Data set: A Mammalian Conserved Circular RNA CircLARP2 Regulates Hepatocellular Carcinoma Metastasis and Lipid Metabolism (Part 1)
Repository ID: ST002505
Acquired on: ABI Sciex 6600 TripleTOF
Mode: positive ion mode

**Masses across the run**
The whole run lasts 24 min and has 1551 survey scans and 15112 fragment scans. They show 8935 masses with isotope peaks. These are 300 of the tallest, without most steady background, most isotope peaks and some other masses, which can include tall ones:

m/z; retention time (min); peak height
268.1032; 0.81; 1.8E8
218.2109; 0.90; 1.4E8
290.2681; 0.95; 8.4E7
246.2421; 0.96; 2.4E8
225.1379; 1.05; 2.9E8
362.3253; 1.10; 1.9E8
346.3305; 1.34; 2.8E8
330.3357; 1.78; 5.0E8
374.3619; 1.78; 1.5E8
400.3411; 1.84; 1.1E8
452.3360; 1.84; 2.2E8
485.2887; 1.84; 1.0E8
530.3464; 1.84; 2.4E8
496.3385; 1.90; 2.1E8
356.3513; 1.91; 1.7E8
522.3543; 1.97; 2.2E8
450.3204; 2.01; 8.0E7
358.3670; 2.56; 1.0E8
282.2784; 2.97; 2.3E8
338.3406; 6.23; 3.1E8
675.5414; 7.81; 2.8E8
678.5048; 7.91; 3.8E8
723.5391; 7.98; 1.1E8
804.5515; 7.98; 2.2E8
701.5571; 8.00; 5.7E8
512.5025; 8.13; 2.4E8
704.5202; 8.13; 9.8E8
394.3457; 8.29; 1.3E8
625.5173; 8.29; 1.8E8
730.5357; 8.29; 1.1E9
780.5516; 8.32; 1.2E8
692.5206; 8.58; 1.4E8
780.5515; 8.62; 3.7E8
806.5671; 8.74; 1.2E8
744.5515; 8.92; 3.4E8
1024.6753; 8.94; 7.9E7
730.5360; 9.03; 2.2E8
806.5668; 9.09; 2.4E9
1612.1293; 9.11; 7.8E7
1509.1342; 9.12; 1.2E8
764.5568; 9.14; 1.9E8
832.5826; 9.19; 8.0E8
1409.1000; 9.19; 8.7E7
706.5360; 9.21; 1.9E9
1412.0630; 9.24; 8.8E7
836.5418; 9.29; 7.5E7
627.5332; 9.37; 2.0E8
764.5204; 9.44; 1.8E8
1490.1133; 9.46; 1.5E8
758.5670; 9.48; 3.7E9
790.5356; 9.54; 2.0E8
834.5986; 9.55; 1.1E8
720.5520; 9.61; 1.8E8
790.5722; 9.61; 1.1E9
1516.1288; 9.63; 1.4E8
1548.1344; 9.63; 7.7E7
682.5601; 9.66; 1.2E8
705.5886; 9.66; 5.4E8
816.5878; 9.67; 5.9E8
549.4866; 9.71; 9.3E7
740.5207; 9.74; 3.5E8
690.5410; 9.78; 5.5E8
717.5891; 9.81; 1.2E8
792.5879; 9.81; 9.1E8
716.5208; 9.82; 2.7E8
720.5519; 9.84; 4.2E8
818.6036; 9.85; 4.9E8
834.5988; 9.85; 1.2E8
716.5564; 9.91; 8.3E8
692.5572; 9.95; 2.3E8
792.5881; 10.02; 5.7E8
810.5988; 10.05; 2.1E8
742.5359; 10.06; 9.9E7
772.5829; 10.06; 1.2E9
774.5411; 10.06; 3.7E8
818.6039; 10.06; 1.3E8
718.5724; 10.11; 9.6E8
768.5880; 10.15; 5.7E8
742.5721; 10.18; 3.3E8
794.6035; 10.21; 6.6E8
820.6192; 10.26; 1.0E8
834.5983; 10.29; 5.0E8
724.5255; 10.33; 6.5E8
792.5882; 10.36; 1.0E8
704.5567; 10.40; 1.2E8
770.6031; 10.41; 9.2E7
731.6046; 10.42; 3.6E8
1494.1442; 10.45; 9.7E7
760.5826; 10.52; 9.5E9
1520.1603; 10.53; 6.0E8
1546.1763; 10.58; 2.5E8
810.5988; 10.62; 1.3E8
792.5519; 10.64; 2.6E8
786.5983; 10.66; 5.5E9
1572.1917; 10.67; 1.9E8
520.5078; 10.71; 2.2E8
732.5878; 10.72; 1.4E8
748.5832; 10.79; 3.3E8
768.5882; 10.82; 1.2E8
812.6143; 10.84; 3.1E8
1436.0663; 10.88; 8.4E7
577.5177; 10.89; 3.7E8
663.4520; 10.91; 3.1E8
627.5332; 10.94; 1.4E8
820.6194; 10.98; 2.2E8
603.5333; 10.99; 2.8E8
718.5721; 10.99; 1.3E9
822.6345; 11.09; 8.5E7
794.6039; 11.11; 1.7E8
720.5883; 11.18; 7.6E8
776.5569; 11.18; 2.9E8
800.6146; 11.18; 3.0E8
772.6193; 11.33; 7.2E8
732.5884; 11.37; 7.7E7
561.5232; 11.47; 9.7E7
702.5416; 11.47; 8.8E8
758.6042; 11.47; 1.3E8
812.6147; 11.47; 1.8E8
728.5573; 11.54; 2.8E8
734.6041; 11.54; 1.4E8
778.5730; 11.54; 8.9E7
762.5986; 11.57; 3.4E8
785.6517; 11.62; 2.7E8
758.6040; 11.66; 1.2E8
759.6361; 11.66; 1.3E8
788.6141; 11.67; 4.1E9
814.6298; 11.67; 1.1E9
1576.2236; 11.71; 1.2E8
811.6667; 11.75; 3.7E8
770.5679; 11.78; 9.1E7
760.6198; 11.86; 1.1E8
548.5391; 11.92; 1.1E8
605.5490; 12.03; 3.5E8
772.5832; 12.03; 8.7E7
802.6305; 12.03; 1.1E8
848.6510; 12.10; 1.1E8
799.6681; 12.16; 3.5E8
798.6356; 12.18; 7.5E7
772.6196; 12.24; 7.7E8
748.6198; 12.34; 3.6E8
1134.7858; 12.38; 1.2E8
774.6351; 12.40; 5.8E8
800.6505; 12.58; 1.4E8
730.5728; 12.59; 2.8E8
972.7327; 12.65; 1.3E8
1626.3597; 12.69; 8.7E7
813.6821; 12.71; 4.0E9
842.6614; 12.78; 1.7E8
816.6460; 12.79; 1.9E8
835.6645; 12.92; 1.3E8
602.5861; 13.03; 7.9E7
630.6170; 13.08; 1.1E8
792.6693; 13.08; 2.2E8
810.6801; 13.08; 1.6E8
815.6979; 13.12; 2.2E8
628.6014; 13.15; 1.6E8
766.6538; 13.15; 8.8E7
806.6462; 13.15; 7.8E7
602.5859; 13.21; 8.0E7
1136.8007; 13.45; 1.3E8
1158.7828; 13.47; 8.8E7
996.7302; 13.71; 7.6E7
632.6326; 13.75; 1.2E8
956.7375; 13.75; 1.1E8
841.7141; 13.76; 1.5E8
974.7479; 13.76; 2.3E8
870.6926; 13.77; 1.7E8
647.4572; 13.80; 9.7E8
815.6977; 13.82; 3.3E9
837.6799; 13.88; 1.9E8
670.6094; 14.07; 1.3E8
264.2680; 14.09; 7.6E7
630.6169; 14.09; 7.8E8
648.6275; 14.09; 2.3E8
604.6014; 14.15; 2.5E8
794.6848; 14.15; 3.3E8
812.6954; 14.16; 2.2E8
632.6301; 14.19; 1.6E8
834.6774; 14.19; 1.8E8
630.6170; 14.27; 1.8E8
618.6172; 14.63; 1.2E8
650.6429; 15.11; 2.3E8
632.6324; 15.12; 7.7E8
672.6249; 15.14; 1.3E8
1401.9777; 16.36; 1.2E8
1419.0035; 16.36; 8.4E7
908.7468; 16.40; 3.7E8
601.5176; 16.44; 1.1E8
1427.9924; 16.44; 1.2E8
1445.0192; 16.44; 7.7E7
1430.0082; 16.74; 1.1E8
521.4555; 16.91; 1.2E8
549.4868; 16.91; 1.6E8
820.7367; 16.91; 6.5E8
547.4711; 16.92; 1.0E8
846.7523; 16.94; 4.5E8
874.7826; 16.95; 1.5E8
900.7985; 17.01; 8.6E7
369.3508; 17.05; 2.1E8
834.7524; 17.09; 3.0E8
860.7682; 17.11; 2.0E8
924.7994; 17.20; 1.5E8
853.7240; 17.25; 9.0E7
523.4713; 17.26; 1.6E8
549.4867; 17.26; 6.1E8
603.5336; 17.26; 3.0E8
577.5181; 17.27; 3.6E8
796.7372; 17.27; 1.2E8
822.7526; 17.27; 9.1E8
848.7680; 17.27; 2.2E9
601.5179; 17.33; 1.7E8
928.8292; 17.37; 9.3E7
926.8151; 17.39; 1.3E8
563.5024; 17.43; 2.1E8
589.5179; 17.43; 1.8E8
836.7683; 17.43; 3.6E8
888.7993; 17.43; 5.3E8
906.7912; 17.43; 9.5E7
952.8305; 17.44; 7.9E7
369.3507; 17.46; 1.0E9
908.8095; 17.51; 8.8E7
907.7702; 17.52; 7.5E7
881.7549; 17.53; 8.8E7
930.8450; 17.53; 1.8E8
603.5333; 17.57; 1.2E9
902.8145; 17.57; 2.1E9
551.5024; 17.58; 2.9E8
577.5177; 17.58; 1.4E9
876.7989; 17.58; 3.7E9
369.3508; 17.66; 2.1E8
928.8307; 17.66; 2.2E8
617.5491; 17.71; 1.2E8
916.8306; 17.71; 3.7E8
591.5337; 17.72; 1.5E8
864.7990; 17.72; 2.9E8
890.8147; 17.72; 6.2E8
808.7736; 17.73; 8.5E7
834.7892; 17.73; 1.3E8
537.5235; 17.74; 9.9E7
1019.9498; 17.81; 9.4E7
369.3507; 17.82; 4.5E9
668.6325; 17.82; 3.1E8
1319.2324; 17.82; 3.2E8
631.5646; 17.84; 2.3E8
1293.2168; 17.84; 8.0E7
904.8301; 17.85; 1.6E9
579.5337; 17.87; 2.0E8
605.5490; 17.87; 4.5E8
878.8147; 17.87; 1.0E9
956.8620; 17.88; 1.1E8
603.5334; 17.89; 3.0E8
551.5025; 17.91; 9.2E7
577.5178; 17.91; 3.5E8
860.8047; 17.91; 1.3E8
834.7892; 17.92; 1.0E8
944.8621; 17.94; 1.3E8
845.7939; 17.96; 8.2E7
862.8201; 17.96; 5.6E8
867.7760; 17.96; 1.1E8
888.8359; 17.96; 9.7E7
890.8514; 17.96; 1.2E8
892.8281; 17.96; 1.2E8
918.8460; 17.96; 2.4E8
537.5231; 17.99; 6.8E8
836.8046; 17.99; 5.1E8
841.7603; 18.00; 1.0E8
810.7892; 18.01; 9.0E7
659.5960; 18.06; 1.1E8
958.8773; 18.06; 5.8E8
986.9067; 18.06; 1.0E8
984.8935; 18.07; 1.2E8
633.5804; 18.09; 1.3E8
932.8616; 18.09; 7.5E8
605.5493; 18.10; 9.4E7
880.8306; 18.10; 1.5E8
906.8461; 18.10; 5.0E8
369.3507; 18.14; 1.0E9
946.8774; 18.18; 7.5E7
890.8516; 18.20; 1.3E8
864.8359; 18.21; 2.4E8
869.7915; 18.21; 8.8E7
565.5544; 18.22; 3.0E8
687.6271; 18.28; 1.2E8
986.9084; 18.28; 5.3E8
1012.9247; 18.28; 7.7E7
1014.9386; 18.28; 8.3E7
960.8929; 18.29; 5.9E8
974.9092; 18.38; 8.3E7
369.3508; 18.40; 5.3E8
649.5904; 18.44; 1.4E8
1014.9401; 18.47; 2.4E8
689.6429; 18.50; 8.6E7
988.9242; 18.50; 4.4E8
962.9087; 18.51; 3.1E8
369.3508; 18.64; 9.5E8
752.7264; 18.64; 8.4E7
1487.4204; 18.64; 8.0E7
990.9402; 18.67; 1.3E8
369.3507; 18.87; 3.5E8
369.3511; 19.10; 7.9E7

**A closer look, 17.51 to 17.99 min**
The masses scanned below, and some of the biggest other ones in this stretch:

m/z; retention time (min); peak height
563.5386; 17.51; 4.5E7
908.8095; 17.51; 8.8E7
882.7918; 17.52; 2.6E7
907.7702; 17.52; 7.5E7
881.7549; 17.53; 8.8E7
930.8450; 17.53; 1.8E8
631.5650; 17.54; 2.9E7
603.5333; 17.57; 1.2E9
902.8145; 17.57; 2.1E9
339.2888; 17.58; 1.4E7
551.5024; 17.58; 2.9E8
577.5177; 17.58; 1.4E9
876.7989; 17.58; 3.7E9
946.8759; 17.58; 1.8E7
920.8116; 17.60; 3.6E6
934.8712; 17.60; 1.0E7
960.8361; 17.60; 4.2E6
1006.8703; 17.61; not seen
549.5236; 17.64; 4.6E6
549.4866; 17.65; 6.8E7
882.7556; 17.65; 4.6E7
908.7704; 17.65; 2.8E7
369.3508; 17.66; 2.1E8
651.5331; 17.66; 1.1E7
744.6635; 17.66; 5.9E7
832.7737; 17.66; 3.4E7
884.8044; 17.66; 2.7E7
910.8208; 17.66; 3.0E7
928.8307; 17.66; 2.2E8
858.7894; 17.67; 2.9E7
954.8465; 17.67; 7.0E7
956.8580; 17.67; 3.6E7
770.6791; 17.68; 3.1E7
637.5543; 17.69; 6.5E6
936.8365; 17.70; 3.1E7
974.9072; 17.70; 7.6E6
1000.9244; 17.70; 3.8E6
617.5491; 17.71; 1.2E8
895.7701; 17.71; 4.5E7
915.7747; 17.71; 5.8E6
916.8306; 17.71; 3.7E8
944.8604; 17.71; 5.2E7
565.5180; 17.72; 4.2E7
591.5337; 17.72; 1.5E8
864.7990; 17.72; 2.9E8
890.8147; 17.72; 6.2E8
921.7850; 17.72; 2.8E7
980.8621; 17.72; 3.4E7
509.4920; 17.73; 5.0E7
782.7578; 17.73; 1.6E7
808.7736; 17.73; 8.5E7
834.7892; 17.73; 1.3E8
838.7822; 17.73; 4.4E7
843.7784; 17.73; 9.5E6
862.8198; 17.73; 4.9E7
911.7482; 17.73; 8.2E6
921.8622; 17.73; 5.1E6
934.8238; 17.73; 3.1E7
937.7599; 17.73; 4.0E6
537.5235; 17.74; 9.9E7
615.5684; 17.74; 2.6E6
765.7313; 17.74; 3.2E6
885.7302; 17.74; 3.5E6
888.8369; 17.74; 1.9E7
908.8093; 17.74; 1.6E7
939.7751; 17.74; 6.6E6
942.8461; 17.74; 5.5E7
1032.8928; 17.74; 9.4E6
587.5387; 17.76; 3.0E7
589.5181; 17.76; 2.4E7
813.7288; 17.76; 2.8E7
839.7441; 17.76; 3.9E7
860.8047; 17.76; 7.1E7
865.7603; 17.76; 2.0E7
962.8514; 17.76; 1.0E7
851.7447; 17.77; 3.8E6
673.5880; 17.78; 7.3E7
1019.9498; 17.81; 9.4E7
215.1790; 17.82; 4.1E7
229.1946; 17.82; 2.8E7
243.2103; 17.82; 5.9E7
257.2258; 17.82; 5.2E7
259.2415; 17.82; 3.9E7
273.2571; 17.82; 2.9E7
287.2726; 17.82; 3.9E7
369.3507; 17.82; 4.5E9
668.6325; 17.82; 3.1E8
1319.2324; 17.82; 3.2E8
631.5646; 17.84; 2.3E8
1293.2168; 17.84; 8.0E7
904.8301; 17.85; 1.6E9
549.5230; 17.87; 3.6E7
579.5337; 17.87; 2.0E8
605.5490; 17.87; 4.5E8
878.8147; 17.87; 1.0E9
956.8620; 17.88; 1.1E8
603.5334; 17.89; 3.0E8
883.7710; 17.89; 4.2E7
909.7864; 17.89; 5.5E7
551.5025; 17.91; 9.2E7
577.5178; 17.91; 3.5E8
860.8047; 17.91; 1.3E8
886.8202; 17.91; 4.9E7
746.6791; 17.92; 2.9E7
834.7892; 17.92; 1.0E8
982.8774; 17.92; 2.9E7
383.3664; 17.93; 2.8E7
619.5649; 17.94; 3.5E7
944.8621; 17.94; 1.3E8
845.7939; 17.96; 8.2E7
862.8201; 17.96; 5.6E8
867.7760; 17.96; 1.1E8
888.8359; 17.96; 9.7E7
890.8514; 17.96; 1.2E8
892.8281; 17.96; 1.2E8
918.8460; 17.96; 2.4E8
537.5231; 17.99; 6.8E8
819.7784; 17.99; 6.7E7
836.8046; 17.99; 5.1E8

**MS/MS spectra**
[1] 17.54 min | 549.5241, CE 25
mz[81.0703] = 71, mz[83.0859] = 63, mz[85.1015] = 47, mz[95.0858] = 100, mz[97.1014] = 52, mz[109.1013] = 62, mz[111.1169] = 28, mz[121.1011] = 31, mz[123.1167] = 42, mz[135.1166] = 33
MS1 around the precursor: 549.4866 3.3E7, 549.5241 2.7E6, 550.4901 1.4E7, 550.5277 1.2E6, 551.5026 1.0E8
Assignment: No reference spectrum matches. Ranked ion formulas (unconfirmed): C36H69O3+ 0.74. Assuming C36H69O3+: fragments: 135.1166 C10H15+, 123.1167 C9H15+, 121.1011 C9H13+, 111.1169 C8H15+, 109.1013 C8H13+, 97.1014 C7H13+, 95.0858 C7H11+, 85.1015 C6H13+, 83.0859 C6H11+, 81.0703 C6H9+. The spectrum may be mixed.

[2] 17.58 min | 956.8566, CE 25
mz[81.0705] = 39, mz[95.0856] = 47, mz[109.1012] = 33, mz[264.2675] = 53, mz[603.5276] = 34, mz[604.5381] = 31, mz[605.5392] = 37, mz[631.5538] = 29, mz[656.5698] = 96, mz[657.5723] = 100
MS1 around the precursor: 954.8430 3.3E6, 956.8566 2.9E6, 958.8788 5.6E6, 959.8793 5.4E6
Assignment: Tentative composition C61H112NO6+. The selected precursor is its M+2 isotope peak.

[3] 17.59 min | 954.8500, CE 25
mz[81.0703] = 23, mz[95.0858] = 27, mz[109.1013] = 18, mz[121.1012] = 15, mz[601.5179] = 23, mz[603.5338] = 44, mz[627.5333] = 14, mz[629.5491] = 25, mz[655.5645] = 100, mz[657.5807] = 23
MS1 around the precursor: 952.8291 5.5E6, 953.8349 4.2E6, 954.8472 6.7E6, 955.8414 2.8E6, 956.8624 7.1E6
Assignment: Level 3: TG 58:5 | C61H108O6 | [M+NH4]+.
Annotated peaks: 81.0703: C6H9+; 95.0858: C7H11+; 109.1013: C8H13+; 121.1012: C9H13+; 601.5179: C39H69O4+; 603.5338: C39H71O4+; 627.5333: C41H71O4+; 629.5491: C41H73O4+; 655.5645: C43H75O4+; 657.5807: C43H77O4+

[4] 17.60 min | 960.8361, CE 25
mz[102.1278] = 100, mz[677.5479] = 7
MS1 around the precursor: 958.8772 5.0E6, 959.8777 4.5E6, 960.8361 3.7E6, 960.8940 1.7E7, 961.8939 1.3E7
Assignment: Ion formula C63H110NO5+; adduct and structure open. This ion alone may not settle the call. Estimated probability 0.96.
Annotated peaks: 102.1278: C6H16N+

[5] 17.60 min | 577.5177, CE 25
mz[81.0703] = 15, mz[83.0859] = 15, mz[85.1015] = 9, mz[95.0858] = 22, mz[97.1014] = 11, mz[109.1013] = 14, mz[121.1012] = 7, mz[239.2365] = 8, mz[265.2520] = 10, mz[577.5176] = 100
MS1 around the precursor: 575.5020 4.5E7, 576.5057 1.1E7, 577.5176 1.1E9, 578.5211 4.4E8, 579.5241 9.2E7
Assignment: Ion formula C37H69O4+; adduct and structure open. Estimated probability 1.00. Class: Glycerolipids.
Annotated peaks: 81.0703: C6H9+; 83.0859: C6H11+; 85.1015: C6H13+; 95.0858: C7H11+; 97.1014: C7H13+; 109.1013: C8H13+; 121.1012: C9H13+; 239.2365: C16H31O+; 265.2520: C18H33O+; 577.5176: C37H69O4+ (precursor)

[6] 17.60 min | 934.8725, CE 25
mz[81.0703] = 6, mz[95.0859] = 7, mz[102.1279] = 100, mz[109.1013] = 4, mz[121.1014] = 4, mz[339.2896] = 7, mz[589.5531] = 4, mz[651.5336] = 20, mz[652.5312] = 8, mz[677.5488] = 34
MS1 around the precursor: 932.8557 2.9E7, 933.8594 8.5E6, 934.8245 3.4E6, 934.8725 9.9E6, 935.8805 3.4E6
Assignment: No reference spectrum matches. Formula: undetermined. Small ions: 102.1279 C6H16N+, 95.0859 C7H11+, 81.0703 C6H9+.

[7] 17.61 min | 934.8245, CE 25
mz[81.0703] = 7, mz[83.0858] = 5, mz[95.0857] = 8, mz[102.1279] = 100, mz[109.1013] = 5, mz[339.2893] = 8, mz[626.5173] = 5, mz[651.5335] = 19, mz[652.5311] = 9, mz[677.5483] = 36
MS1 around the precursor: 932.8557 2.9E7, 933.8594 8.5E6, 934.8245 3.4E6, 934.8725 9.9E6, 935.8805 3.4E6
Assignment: Tentative composition C61H108NO5+. Estimated probability 0.87. Class: Glycerolipids. A better scan would help confirm this. The spectrum may be mixed.
Annotated peaks: 81.0703: C6H9+; 83.0858: C6H11+; 95.0857: C7H11+; 109.1013: C8H13+; 339.2893: C21H39O3+; 651.5335: C43H71O4+; 652.5311: C42H70NO4+

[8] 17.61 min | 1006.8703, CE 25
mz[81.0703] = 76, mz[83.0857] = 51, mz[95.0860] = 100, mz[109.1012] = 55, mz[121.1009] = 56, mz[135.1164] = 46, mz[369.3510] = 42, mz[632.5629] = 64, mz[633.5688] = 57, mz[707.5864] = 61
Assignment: Tentative composition C65H114NO6+. Estimated probability 0.85. Class: Glycerolipids. The selected precursor is its M+2 isotope peak.

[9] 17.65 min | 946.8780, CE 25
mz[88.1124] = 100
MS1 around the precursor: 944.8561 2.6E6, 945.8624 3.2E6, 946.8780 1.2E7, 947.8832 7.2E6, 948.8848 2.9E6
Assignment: Tentative composition C60H116NO6+. A better scan would help confirm this. Estimated probability 0.82.

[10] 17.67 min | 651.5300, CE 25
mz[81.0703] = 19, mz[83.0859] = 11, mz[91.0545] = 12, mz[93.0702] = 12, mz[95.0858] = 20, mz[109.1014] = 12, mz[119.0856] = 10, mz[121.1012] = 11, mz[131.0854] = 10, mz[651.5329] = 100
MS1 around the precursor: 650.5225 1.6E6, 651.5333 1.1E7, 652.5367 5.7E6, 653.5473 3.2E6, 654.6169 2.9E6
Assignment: Tentative composition C43H71O4+.
Annotated peaks: 81.0703: C6H9+; 83.0859: C6H11+; 91.0545: C7H7+; 93.0702: C7H9+; 95.0858: C7H11+; 109.1014: C8H13+; 119.0856: C9H11+; 121.1012: C9H13+; 131.0854: C10H11+; 651.5329: C43H71O4+ (precursor)

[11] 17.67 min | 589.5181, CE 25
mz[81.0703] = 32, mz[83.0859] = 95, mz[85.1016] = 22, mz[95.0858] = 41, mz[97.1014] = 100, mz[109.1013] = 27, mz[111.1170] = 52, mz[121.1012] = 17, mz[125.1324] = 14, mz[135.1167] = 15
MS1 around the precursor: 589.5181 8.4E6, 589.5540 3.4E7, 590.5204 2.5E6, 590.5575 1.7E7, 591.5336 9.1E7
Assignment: Ion C38H69O4+, likely [M+H-H2O]+ of C38H70O5; structure open. Estimated probability 0.84. Class: Glycerolipids. The spectrum may be mixed.
Annotated peaks: 81.0703: C6H9+; 83.0859: C6H11+; 85.1016: C6H13+; 95.0858: C7H11+; 97.1014: C7H13+; 109.1013: C8H13+; 111.1170: C8H15+; 121.1012: C9H13+; 125.1324: C9H17+; 135.1167: C10H15+

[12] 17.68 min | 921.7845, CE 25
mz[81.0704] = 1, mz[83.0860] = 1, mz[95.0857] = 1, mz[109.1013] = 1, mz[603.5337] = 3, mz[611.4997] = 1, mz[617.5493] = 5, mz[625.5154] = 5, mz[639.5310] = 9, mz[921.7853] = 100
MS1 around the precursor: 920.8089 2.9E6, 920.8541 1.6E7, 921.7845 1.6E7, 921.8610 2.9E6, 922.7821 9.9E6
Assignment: Tentative composition C58H106NaO6+.
Annotated peaks: 81.0704: C6H9+; 83.0860: C6H11+; 95.0857: C7H11+; 109.1013: C8H13+; 611.4997: C38H68NaO4+; 625.5154: C39H70NaO4+; 639.5310: C40H72NaO4+; 921.7853: C58H106NaO6+ (precursor)

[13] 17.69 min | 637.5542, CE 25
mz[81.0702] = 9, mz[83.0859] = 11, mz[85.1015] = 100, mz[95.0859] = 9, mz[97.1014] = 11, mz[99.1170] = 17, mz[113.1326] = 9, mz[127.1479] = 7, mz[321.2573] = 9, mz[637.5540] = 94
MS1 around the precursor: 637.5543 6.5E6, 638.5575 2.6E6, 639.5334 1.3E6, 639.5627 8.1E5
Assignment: Tentative composition C43H73O3+. Estimated probability 0.52.
Annotated peaks: 81.0702: C6H9+; 83.0859: C6H11+; 85.1015: C6H13+; 95.0859: C7H11+; 97.1014: C7H13+; 99.1170: C7H15+; 113.1326: C8H17+; 127.1479: C9H19+; 321.2573: C24H33+; 637.5540: C43H73O3+ (precursor)

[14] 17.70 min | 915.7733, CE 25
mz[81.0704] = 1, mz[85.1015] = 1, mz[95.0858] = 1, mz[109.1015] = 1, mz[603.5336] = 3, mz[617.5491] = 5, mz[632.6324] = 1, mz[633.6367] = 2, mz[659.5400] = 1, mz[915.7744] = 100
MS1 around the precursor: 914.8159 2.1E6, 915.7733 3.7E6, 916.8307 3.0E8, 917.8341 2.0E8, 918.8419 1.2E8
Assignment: Tentative composition C59H104NaO5+.
Annotated peaks: 81.0704: C6H9+; 85.1015: C6H13+; 95.0858: C7H11+; 109.1015: C8H13+; 659.5400: C43H72NaO3+; 915.7744: C59H104NaO5+ (precursor)

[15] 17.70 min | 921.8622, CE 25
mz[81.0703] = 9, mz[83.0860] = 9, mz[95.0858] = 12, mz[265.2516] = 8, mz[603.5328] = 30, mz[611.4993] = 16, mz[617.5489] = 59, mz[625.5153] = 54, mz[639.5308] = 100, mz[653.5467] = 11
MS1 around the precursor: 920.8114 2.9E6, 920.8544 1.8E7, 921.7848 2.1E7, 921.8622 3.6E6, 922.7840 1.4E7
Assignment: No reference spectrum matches. Formula: undetermined. Small ions: 95.0858 C7H11+, 83.0860 C6H11+, 81.0703 C6H9+. The spectrum may be mixed.

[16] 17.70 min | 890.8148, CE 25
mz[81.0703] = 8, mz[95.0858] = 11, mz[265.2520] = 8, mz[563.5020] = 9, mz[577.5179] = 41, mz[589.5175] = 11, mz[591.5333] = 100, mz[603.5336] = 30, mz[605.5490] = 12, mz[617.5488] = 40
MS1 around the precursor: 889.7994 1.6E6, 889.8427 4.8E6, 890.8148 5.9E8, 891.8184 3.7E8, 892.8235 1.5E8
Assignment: triacylglycerol; TG 53:2; C56H104O6; [M+NH4]+.
Annotated peaks: 81.0703: C6H9+; 95.0858: C7H11+; 265.2520: C18H33O+; 563.5020: C36H67O4+; 577.5179: C37H69O4+; 589.5175: C38H69O4+; 591.5333: C38H71O4+; 603.5336: C39H71O4+; 605.5490: C39H73O4+; 617.5488: C40H73O4+

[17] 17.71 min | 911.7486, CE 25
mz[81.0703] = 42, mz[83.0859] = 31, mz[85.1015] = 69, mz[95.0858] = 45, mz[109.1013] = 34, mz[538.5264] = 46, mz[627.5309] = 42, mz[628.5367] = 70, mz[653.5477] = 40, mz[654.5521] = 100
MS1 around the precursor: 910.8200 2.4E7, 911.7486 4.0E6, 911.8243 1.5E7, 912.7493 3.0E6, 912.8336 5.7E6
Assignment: Tentative composition C56H104KO6+. This ion alone may not settle the call. Estimated probability 0.75. The spectrum may be mixed.
Annotated peaks: 81.0703: C6H9+; 83.0859: C6H11+; 85.1015: C6H13+; 95.0858: C7H11+; 109.1013: C8H13+; 653.5477: C38H78KO5+

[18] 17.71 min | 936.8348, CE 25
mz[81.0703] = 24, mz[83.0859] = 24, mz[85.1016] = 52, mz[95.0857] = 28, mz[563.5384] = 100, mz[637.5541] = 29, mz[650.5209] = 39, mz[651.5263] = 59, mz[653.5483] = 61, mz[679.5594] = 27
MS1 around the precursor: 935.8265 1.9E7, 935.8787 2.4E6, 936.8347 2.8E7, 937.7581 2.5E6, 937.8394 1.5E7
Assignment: Tentative composition C61H110NO5+.
Annotated peaks: 81.0703: C6H9+; 83.0859: C6H11+; 85.1016: C6H13+; 95.0857: C7H11+; 563.5384: C37H71O3+; 637.5541: C43H73O3+

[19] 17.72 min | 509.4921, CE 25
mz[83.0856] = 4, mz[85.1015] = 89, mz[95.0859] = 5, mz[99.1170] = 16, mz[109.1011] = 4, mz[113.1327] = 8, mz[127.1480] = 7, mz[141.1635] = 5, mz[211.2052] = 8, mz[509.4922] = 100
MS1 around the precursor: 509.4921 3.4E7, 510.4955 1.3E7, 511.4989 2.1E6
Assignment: Tentative composition C33H65O3+. Estimated probability 0.70.
Annotated peaks: 83.0856: C6H11+; 85.1015: C6H13+; 95.0859: C7H11+; 99.1170: C7H15+; 109.1011: C8H13+; 113.1327: C8H17+; 127.1480: C9H19+; 141.1635: C10H21+; 211.2052: C14H27O+; 509.4922: C33H65O3+ (precursor)

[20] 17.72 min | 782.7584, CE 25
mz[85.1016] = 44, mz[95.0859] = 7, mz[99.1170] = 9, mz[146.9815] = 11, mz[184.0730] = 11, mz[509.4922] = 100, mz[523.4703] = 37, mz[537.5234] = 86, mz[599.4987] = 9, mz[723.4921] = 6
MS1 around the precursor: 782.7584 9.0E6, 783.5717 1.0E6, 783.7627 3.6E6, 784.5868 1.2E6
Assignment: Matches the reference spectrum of TG O-46:0: C49H96O5, ion [M+NH4]+.
Annotated peaks: 85.1016: C6H13+; 95.0859: C7H11+; 99.1170: C7H15+; 509.4922: C33H65O3+; 537.5234: C35H69O3+

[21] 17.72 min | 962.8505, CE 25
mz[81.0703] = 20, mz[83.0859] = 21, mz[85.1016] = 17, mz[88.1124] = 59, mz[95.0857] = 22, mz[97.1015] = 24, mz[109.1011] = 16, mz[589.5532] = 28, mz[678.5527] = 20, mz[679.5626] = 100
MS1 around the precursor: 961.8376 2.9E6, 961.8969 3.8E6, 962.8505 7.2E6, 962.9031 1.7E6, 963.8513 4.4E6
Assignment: Tentative composition C63H112NO5+. This ion alone may not settle the call. Estimated probability 0.59.
Annotated peaks: 81.0703: C6H9+; 83.0859: C6H11+; 85.1016: C6H13+; 88.1124: C5H14N+; 95.0857: C7H11+; 97.1015: C7H13+; 109.1011: C8H13+

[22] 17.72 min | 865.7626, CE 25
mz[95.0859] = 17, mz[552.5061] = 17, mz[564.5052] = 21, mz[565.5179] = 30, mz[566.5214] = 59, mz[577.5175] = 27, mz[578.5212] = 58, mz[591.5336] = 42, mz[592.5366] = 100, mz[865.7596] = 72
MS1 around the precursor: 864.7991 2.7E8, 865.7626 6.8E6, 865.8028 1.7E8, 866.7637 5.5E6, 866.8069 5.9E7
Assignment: Ion formula C55H102NaO5+; adduct and structure open. This ion alone may not settle the call. The spectrum may be mixed.

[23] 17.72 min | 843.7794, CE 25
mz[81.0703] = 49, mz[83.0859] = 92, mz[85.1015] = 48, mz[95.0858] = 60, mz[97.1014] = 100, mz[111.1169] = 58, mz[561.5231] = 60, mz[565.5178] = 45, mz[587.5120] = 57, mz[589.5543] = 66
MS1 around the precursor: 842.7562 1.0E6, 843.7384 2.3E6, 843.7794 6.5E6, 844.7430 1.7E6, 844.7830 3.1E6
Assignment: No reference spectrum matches. Formula: undetermined. Small ions: 111.1169 C8H15+, 97.1014 C7H13+, 95.0858 C7H11+, 85.1015 C6H13+, 83.0859 C6H11+, 81.0703 C6H9+.

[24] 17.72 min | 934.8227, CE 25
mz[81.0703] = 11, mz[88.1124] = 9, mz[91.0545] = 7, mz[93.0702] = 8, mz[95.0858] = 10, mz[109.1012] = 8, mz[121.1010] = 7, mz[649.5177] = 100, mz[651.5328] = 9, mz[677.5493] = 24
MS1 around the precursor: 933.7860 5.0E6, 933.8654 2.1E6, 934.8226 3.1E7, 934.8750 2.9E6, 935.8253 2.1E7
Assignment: Ion C61H108NO5+, likely [M+NH4]+ of C61H104O5; structure open. A better scan would help confirm this. Estimated probability 0.75.
Annotated peaks: 81.0703: C6H9+; 91.0545: C7H7+; 93.0702: C7H9+; 95.0858: C7H11+; 109.1012: C8H13+; 121.1010: C9H13+; 649.5177: C43H69O4+; 677.5493: C45H73O4+

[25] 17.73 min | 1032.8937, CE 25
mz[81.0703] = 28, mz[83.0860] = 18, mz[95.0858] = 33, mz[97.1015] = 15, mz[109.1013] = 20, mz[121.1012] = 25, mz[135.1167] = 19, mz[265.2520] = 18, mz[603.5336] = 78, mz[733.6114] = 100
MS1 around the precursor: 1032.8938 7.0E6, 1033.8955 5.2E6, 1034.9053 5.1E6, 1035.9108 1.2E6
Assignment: Tentative composition C67H118NO6+.
Annotated peaks: 81.0703: C6H9+; 83.0860: C6H11+; 95.0858: C7H11+; 97.1015: C7H13+; 109.1013: C8H13+; 121.1012: C9H13+; 135.1167: C10H15+; 265.2520: C18H33O+; 603.5336: C39H71O4+; 733.6114: C49H81O4+

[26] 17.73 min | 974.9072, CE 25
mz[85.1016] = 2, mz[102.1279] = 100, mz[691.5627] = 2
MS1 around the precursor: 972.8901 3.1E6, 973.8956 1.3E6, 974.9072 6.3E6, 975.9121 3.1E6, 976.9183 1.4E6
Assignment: Tentative composition C62H120NO6+. Estimated probability 0.84. Class: Glycerolipids. A better scan would help confirm this.

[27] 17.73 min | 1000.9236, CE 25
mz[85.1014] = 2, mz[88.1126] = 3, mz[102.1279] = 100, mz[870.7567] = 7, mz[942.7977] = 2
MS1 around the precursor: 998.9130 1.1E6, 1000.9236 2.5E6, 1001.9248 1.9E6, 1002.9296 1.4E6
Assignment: Tentative composition C64H122NO6+. Estimated probability 0.83.

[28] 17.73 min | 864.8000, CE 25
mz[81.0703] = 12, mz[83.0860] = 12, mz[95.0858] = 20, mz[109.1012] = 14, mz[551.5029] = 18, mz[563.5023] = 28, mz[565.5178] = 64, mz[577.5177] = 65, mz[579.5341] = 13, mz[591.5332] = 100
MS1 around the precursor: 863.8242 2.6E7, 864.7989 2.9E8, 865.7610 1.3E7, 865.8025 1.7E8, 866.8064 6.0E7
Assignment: [M+NH4]+ of TG 51:1, C54H102O6 (rule-based lipid annotation).
Annotated peaks: 81.0703: C6H9+; 83.0860: C6H11+; 95.0858: C7H11+; 109.1012: C8H13+; 551.5029: C35H67O4+; 563.5023: C36H67O4+; 565.5178: C36H69O4+; 577.5177: C37H69O4+; 579.5341: C37H71O4+; 591.5332: C38H71O4+

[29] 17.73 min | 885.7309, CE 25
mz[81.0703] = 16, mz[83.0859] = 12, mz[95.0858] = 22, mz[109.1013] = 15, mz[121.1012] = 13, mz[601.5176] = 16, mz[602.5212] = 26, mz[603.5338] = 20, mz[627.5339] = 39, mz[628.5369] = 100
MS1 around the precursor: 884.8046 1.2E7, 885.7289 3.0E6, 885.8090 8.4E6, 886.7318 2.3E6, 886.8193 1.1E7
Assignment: Comes out with scan 28, and together they fit one molecule, C54H102O6, as [M+NH4]+ there and [M+K]+ here. The ion is then C54H102KO6+.

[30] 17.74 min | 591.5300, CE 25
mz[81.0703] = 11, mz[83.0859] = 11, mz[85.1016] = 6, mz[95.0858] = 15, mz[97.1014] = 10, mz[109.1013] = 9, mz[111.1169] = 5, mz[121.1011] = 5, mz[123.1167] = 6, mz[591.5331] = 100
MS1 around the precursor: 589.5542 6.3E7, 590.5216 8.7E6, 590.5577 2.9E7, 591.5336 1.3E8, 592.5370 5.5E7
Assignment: Comes out with scan 16, which has this ion among its fragments, so it may be a piece broken off in the ion source. Without that clue: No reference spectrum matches. Ranked ion formulas (unconfirmed): C33H71N2O6+ 0.15. Small ions: 123.1167 C9H15+, 121.1011 C9H13+, 111.1169 C8H15+, 109.1013 C8H13+, 97.1014 C7H13+, 95.0858 C7H11+, 85.1016 C6H13+, 83.0859 C6H11+, 81.0703 C6H9+.

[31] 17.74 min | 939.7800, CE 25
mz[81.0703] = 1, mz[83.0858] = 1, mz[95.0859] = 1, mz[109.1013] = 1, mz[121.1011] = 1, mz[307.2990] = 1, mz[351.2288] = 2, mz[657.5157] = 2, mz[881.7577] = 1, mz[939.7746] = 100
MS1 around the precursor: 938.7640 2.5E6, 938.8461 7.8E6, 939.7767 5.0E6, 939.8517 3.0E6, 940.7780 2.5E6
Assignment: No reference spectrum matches. Formula: undetermined. Small ions: 121.1011 C9H13+, 109.1013 C8H13+, 95.0859 C7H11+, 83.0858 C6H11+, 81.0703 C6H9+.

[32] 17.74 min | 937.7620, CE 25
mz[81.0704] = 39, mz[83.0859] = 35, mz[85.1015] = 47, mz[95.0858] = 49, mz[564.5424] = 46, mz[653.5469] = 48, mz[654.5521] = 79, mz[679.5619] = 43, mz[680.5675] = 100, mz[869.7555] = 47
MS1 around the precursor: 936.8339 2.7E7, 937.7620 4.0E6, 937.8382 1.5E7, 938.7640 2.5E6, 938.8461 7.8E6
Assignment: Appears at about the same time as scan 12, and the two masses fit one molecule, C58H106O6, as [M+Na]+ there and [M+K]+ here. So this ion is probably C58H106KO6+.
Annotated peaks: 81.0704: C6H9+; 83.0859: C6H11+; 85.1015: C6H13+; 95.0858: C7H11+; 653.5469: C38H78KO5+

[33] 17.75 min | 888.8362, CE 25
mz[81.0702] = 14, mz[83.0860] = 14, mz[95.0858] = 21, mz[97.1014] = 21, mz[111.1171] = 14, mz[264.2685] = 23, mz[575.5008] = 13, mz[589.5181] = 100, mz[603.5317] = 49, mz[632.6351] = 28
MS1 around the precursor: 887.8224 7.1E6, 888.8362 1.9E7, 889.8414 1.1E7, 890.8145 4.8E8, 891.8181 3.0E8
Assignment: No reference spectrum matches. Formula: undetermined. Small ions: 111.1171 C8H15+, 97.1014 C7H13+, 95.0858 C7H11+, 83.0860 C6H11+, 81.0702 C6H9+.

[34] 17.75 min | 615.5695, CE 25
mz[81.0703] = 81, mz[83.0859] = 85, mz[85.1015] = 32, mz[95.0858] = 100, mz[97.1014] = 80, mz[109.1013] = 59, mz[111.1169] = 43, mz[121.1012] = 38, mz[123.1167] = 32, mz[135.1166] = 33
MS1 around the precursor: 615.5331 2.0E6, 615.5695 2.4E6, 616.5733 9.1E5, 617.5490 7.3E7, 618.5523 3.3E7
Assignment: Tentative composition C41H75O3+. The spectrum may be mixed.
Annotated peaks: 81.0703: C6H9+; 83.0859: C6H11+; 85.1015: C6H13+; 95.0858: C7H11+; 97.1014: C7H13+; 109.1013: C8H13+; 111.1169: C8H15+; 121.1012: C9H13+; 123.1167: C9H15+; 135.1166: C10H15+

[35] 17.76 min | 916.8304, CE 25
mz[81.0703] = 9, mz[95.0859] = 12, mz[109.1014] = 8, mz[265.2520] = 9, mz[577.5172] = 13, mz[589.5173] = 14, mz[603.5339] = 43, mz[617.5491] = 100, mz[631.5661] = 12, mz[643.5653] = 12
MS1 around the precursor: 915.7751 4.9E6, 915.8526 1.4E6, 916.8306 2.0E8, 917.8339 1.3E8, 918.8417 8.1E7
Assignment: Elutes with scan 12, and the two masses fit one molecule, C58H106O6, as [M+Na]+ there and [M+NH4]+ here. Lipid: TG 55:3 (C58H106O6, [M+NH4]+). Sum composition; the individual chains are not resolved.
Annotated peaks: 81.0703: C6H9+; 95.0859: C7H11+; 109.1014: C8H13+; 265.2520: C18H33O+; 603.5339: C39H71O4+; 617.5491: C40H73O4+; 631.5661: C41H75O4+; 643.5653: C42H75O4+

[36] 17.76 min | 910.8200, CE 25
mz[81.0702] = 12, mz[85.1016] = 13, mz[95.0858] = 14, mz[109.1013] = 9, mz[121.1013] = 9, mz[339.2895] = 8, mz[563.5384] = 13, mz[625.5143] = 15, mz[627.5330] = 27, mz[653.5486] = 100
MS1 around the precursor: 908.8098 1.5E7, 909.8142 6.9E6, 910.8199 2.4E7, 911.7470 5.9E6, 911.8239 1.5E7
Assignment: Ion formula C59H108NO5+; adduct and structure open.

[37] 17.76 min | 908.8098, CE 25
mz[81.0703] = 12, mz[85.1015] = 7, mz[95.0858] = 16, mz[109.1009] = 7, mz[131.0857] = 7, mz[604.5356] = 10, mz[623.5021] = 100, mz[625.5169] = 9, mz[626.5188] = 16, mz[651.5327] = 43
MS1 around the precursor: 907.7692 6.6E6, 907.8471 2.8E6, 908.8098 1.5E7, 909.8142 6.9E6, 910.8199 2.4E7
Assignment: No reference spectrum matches. Formula: undetermined. Small ions: 131.0857 C10H11+, 109.1009 C8H13+, 95.0858 C7H11+, 85.1015 C6H13+, 81.0703 C6H9+.

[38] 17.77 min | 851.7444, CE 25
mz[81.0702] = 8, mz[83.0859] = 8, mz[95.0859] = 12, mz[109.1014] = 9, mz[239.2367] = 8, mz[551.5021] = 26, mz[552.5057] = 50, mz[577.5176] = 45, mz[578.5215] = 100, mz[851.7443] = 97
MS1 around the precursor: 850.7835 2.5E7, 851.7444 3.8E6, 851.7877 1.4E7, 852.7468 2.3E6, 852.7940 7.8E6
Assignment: Tentative composition C54H100NaO5+. This ion alone may not settle the call. The spectrum may be mixed.

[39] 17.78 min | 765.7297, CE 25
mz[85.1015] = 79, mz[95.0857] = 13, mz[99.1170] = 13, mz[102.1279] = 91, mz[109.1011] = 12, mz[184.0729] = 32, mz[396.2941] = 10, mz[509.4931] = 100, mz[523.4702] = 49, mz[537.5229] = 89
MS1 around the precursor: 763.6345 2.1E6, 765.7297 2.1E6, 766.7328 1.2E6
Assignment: Comes out with scan 20, and the two masses fit one molecule, C49H96O5, as [M+NH4]+ there and [M+H]+ here. Without that clue: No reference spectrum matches. Formula: undetermined. Small ions: 109.1011 C8H13+, 102.1279 C6H16N+, 99.1170 C7H15+, 95.0857 C7H11+, 85.1015 C6H13+.

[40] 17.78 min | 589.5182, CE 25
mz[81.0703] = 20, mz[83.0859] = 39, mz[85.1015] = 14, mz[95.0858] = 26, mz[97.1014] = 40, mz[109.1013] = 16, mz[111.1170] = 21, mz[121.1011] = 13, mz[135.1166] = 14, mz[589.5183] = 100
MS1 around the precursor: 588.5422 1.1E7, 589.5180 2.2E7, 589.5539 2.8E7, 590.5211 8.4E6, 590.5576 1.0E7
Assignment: Tentative composition C38H69O4+. The spectrum may be mixed.
Annotated peaks: 81.0703: C6H9+; 83.0859: C6H11+; 85.1015: C6H13+; 95.0858: C7H11+; 97.1014: C7H13+; 109.1013: C8H13+; 111.1170: C8H15+; 121.1011: C9H13+; 135.1166: C10H15+; 589.5183: C38H69O4+ (precursor)

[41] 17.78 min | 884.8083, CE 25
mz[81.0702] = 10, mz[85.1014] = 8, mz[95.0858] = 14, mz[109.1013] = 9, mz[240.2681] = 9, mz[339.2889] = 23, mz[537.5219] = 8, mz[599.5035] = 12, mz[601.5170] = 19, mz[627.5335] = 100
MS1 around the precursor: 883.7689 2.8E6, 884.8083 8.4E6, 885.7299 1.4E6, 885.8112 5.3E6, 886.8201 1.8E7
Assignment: Tentative composition C57H106NO5+.
Annotated peaks: 81.0702: C6H9+; 85.1014: C6H13+; 95.0858: C7H11+; 109.1013: C8H13+; 240.2681: C16H34N+; 339.2889: C21H39O3+; 599.5035: C39H67O4+; 627.5335: C41H71O4+

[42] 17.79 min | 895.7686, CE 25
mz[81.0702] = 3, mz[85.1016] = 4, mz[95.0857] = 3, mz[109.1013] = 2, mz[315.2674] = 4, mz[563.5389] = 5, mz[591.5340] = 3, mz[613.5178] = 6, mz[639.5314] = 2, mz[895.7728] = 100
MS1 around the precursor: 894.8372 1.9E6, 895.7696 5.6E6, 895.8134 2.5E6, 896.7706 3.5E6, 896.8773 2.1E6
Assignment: Elutes with scan 16, and together they fit one molecule, C56H104O6, as [M+NH4]+ there and [M+Na]+ here. That would make the ion C56H104NaO6+.
Annotated peaks: 81.0702: C6H9+; 85.1016: C6H13+; 95.0857: C7H11+; 109.1013: C8H13+; 639.5314: C40H72NaO4+; 895.7728: C56H104NaO6+ (precursor)

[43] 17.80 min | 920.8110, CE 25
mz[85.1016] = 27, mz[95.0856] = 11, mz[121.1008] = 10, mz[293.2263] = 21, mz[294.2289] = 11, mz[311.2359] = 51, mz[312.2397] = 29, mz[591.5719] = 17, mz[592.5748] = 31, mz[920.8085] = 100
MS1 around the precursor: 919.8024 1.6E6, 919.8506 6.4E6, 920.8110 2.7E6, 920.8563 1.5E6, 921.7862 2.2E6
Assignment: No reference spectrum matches. Formula: undetermined. Small ions: 121.1008 C9H13+, 95.0856 C7H11+, 85.1016 C6H13+.

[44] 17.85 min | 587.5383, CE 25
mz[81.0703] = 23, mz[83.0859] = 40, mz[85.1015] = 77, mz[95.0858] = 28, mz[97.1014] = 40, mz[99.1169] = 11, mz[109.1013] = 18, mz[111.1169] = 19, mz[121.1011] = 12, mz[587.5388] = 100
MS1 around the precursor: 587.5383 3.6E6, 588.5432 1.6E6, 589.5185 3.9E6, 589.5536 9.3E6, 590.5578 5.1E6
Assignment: Ion formula C39H71O3+; adduct and structure open. This ion alone may not settle the call. Estimated probability 0.93.
Annotated peaks: 81.0703: C6H9+; 83.0859: C6H11+; 85.1015: C6H13+; 95.0858: C7H11+; 97.1014: C7H13+; 99.1169: C7H15+; 109.1013: C8H13+; 111.1169: C8H15+; 121.1011: C9H13+; 587.5388: C39H71O3+ (precursor)

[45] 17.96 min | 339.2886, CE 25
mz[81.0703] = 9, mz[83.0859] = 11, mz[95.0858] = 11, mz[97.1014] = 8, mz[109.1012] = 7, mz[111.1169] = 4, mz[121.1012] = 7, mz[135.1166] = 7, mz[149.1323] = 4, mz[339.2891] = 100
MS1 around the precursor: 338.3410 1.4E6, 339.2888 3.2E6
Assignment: Ion formula C21H39O3+; adduct and structure open. Estimated probability 1.00. Class: Glycerolipids.
Annotated peaks: 81.0703: C6H9+; 83.0859: C6H11+; 95.0858: C7H11+; 97.1014: C7H13+; 109.1012: C8H13+; 111.1169: C8H15+; 121.1012: C9H13+; 135.1166: C10H15+; 149.1323: C11H17+; 339.2891: C21H39O3+ (precursor)

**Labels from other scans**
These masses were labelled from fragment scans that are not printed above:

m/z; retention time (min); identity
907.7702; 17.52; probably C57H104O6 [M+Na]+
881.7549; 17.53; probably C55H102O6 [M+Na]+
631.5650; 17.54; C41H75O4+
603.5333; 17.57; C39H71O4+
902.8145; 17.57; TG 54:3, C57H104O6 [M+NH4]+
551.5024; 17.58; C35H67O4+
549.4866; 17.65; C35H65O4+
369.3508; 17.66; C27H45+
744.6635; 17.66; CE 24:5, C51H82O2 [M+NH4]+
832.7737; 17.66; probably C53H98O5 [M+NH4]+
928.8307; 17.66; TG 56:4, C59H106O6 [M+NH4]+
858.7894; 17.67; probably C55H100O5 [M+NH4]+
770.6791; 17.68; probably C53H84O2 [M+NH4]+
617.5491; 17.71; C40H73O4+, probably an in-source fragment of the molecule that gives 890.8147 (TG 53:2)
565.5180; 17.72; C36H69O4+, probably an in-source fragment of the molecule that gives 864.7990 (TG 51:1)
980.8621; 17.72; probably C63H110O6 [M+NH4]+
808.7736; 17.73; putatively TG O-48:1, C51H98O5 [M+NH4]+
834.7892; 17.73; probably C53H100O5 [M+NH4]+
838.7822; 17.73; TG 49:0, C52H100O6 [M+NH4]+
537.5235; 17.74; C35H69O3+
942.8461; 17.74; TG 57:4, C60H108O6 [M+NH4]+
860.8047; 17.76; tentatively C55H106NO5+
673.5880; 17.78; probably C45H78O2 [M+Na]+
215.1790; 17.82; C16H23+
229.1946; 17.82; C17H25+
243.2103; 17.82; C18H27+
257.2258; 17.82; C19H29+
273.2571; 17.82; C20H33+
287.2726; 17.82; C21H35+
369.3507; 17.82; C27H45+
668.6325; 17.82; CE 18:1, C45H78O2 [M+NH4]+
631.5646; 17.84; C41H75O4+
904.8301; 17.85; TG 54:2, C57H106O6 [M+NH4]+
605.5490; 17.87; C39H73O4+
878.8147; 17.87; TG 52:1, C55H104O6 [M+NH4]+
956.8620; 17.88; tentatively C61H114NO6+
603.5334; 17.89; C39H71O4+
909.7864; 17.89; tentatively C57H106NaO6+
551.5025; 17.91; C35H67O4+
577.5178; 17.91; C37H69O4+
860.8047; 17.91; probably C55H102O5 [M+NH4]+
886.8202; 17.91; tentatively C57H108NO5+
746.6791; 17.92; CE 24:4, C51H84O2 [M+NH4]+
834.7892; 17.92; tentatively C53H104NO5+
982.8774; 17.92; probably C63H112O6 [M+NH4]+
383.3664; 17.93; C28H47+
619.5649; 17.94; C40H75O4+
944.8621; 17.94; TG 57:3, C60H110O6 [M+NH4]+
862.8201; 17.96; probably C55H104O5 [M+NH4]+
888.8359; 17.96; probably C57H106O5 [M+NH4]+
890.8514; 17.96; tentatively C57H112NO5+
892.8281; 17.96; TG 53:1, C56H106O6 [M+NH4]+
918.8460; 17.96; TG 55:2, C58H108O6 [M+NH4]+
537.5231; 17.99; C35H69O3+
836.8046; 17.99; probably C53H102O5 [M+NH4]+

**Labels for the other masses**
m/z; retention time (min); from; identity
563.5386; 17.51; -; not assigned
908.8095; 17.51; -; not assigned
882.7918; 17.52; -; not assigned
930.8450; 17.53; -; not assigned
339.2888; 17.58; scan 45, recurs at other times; C21H39O3+ (perhaps background, or a peak's tail)
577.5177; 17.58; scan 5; C37H69O4+
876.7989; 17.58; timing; probably [M+NH4]+ of the molecule that gives 881.7549 (C55H102O6)
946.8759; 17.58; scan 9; tentatively C60H116NO6+
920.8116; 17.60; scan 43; not assigned
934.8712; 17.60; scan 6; not assigned
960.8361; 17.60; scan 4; probably C63H110NO5+
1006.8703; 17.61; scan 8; perhaps an isotope peak of C65H114NO6+ (not in the survey scan, so doubtful)
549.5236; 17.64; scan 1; not assigned
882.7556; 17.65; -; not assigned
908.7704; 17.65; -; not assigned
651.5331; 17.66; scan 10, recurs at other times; tentatively C43H71O4+ (perhaps background, or a peak's tail)
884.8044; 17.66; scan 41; tentatively C57H106NO5+
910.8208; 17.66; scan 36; probably C59H108NO5+
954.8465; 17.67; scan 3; TG 58:5, C61H108O6 [M+NH4]+
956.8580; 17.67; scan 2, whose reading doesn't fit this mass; not assigned
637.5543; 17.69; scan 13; tentatively C43H73O3+
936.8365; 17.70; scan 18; tentatively C61H110NO5+
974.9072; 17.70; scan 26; tentatively C62H120NO6+
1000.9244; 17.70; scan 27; tentatively C64H122NO6+
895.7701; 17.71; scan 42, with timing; probably [M+Na]+ of the molecule that gives 890.8147 (TG 53:2)
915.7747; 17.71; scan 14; tentatively C59H104NaO5+
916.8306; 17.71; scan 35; TG 55:3, C58H106O6 [M+NH4]+
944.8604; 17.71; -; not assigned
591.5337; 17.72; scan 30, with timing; probably an in-source fragment of the molecule that gives 890.8147 (TG 53:2)
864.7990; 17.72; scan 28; TG 51:1, C54H102O6 [M+NH4]+
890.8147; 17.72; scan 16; TG 53:2, C56H104O6 [M+NH4]+
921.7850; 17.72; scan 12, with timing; probably [M+Na]+ of the molecule that gives 916.8306 (TG 55:3)
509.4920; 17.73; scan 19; tentatively C33H65O3+
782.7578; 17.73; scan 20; putatively TG O-46:0, C49H96O5 [M+NH4]+
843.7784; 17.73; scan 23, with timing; probably [M+H]+ of the molecule that gives 860.8047 (tentatively C55H102O5)
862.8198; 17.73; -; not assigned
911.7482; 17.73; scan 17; tentatively C56H104KO6+ (the spectrum may be mixed)
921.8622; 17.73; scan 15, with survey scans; probably an isotope peak of 916.8306
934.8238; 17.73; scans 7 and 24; probably C61H104O5 [M+NH4]+
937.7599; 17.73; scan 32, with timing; probably [M+K]+ of the molecule that gives 916.8306 (TG 55:3)
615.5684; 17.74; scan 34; tentatively C41H75O3+ (the spectrum may be mixed)
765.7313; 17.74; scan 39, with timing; probably [M+H]+ of the molecule that gives 782.7578 (putatively TG O-46:0)
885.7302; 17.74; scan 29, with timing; probably [M+K]+ of the molecule that gives 864.7990 (TG 51:1)
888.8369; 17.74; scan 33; not assigned
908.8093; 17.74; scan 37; not assigned
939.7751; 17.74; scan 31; not assigned
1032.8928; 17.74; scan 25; tentatively C67H118NO6+
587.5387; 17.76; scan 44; probably C39H71O3+
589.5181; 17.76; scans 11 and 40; probably C38H70O5 [M+H-H2O]+ (the spectrum may be mixed)
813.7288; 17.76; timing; probably [M+Na]+ of the molecule that gives 808.7736 (putatively TG O-48:1)
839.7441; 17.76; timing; probably [M+Na]+ of the molecule that gives 834.7892 (C53H100O5)
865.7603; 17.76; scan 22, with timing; probably [M+Na]+ of the molecule that gives 860.8047 (tentatively C55H102O5)
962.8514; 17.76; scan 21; tentatively C63H112NO5+
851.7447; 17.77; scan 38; tentatively C54H100NaO5+ (the spectrum may be mixed)
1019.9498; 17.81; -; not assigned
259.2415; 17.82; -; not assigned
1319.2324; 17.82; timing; probably [2M+NH4]+ of the molecule that gives 668.6325 (CE 18:1)
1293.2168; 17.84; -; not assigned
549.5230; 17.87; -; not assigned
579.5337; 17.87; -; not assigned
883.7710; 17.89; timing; probably [M+Na]+ of the molecule that gives 878.8147 (TG 52:1)
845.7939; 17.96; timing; probably [M+H]+ of the molecule that gives 862.8201 (C55H104O5)
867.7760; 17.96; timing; probably [M+Na]+ of the molecule that gives 862.8201 (C55H104O5)
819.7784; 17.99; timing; probably [M+H]+ of the molecule that gives 836.8046 (C53H102O5)

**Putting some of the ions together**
- At 17.53 min, 2 masses probably come from one molecule, C55H102O6: 881.7549 [M+Na]+ and 876.7989 [M+NH4]+.
- At 17.71 min, 3 masses probably come from one molecule, TG 55:3 (C58H106O6): 916.8306 [M+NH4]+, 921.7850 [M+Na]+ and 937.7599 [M+K]+.
- At 17.72 min, 4 masses probably come from one molecule, TG 53:2 (C56H104O6): 890.8147 [M+NH4]+, 895.7701 [M+Na]+, 591.5337 fragment and 617.5491 fragment.
- At 17.72 min, 3 masses probably come from one molecule, TG 51:1 (C54H102O6): 864.7990 [M+NH4]+, 885.7302 [M+K]+ and 565.5180 fragment.
- At 17.73 min, 2 masses probably come from one molecule, putatively TG O-46:0 (C49H96O5): 782.7578 [M+NH4]+ and 765.7313 [M+H]+.
- At 17.73 min, 2 masses probably come from one molecule, putatively TG O-48:1 (C51H98O5): 808.7736 [M+NH4]+ and 813.7288 [M+Na]+.
- At 17.73 min, 2 masses probably come from one molecule, C53H100O5: 834.7892 [M+NH4]+ and 839.7441 [M+Na]+.
- At 17.76 min, 3 masses probably come from one molecule, C55H102O5: 860.8047 [M+NH4]+, 843.7784 [M+H]+ and 865.7603 [M+Na]+.
- At 17.82 min, 2 masses probably come from one molecule, CE 18:1 (C45H78O2): 668.6325 [M+NH4]+ and 1319.2324 [2M+NH4]+.
- At 17.87 min, 2 masses probably come from one molecule, TG 52:1 (C55H104O6): 878.8147 [M+NH4]+ and 883.7710 [M+Na]+.
- At 17.96 min, 3 masses probably come from one molecule, C55H104O5: 862.8201 [M+NH4]+, 845.7939 [M+H]+ and 867.7760 [M+Na]+.
- At 17.99 min, 2 masses probably come from one molecule, C53H102O5: 836.8046 [M+NH4]+ and 819.7784 [M+H]+.